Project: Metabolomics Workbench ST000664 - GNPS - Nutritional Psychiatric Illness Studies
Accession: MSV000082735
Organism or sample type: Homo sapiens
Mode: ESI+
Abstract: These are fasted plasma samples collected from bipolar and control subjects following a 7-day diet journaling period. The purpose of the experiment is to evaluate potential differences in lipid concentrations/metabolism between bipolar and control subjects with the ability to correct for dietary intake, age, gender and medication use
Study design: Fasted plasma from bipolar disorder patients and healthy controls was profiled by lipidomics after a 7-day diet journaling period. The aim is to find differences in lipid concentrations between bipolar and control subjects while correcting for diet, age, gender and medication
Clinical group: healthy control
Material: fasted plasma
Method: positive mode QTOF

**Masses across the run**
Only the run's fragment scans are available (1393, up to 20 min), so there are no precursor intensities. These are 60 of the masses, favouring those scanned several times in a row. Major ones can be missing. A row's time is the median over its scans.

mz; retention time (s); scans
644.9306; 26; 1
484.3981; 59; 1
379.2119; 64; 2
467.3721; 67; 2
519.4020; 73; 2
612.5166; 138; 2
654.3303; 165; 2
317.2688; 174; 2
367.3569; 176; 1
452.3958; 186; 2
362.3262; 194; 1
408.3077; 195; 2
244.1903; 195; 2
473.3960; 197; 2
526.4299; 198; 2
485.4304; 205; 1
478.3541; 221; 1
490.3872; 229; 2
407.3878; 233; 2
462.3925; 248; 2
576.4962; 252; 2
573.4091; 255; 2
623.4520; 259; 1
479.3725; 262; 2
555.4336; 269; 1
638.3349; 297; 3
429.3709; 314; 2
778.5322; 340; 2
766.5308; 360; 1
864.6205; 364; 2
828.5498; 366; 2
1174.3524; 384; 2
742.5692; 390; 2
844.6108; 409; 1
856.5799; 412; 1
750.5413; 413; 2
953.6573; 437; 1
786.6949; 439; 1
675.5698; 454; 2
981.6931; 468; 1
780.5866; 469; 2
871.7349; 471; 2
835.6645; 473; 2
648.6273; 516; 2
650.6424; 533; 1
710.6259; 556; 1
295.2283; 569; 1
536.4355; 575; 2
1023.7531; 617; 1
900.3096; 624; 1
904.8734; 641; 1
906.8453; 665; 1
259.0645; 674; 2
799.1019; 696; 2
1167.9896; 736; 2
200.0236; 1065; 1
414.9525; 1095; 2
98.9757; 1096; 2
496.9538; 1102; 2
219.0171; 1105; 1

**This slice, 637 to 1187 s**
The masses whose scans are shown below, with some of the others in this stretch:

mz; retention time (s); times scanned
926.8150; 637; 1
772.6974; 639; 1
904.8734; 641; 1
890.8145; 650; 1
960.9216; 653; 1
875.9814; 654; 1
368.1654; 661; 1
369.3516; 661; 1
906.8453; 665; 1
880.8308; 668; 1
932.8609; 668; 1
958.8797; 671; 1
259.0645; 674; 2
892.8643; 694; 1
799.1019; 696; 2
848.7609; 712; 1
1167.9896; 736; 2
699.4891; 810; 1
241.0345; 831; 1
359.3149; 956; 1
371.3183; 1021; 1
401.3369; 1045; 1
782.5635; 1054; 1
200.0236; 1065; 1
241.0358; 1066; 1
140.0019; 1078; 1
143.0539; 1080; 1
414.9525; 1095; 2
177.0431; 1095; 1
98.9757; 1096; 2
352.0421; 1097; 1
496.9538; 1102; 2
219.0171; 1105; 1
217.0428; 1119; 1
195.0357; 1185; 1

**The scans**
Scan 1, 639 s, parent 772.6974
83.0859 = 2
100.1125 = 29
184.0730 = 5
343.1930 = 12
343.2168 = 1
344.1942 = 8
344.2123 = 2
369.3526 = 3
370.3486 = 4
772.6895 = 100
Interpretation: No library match. No confident formula. By mass alone: 100.1125 C6H14N+, 83.0859 C6H11+.

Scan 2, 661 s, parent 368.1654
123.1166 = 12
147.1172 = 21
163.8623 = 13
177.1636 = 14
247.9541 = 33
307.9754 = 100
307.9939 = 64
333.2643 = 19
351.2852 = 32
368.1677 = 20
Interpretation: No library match. No confident formula. By mass alone: 147.1172 C11H15+, 123.1166 C9H15+.

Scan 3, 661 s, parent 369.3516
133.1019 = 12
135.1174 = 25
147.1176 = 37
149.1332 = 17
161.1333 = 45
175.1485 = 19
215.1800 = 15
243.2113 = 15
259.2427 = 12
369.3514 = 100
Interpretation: Composition C27H45+; not identified further. Confidence 1.00.
Assigned peaks:
  133.1019: C10H13+
  135.1174: C10H15+
  147.1176: C11H15+
  149.1332: C11H17+
  161.1333: C12H17+
  175.1485: C13H19+
  215.1800: C16H23+
  243.2113: C18H27+
  259.2427: C19H31+
  369.3514: precursor

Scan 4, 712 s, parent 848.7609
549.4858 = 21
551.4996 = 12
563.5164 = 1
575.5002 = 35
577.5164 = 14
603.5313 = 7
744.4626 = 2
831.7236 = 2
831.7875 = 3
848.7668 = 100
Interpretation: Tentative composition C53H100NO6+. The selected precursor is its M+2 isotope peak.

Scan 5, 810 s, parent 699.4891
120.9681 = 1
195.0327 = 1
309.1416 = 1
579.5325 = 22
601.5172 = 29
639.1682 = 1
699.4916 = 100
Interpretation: C37H73NaO8P+; most likely C37H73O8P as [M+Na]+. No structure assigned. Confidence 0.76. Class: Glycerophospholipids. A better scan would help confirm this.
Assigned peaks:
  579.5325: C35H72NaO4+
  601.5172: C37H70NaO4+ (H3PO4 lost)
  699.4916: precursor

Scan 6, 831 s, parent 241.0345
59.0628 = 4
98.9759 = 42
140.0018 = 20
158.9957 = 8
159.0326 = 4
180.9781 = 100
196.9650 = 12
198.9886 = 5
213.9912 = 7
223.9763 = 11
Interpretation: Reads as metal adduct ion. Confidence 0.53.

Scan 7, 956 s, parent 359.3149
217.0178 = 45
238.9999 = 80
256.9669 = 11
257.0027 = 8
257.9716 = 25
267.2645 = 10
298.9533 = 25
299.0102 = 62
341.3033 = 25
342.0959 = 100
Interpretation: Composition C21H43O4+; not identified further.

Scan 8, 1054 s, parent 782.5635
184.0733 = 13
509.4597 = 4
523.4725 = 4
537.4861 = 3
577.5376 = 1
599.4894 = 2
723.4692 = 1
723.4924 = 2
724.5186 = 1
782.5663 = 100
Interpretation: A weak lead: PC 36:4, C44H80NO8P, [M+H]+. Confidence 0.66.
Assigned peaks:
  184.0733: C5H15NO4P+
  509.4597: C32H61O4+
  523.4725: C33H63O4+
  537.4861: C34H65O4+
  782.5663: precursor

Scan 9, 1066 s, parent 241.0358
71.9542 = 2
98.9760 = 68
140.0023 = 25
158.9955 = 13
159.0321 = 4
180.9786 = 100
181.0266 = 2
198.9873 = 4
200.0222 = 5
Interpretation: Reads as metal adduct ion. Confidence 0.53.

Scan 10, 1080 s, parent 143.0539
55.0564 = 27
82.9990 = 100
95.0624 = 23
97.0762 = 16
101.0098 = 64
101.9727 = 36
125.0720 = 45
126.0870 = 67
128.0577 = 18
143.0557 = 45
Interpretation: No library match. No confident formula.

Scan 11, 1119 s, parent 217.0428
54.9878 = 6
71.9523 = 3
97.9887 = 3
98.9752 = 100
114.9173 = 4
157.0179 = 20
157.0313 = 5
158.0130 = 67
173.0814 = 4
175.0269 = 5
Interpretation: Probably not a sample metabolite as such: iron adduct ion, FeC10H13N2+. Confidence 0.71.

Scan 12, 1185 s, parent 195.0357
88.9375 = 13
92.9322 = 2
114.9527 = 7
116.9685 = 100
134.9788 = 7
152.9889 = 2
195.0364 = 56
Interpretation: Reads as inorganic or metal-containing ion. Confidence 0.80.

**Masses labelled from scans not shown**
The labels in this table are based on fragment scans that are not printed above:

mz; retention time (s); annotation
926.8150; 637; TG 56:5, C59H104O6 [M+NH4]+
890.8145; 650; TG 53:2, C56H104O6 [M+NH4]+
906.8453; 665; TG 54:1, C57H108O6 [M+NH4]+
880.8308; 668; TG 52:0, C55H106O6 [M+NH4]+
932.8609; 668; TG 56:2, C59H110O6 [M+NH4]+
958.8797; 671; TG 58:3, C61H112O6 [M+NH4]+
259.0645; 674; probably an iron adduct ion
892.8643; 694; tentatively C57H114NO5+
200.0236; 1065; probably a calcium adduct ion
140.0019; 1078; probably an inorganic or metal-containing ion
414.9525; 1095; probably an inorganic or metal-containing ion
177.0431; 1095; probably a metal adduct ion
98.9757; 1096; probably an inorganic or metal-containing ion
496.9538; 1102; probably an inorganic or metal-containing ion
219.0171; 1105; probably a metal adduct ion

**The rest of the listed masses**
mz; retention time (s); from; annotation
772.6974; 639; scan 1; not assigned
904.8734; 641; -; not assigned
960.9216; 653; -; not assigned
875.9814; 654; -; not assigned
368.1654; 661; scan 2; not assigned
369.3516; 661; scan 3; C27H45+
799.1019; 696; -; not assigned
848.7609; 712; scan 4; perhaps an isotope peak of C53H100NO6+
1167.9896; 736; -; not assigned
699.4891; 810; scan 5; probably C37H73O8P [M+Na]+
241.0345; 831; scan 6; probably a metal adduct ion
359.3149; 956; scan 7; probably C21H43O4+
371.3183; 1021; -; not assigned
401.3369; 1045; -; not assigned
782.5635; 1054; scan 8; tentatively PC 36:4, C44H80NO8P [M+H]+
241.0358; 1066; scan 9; probably a metal adduct ion
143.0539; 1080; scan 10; not assigned
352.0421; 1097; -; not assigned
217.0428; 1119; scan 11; probably an iron adduct ion
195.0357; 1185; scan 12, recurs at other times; probably an inorganic or metal-containing ion (perhaps background, or a peak's tail)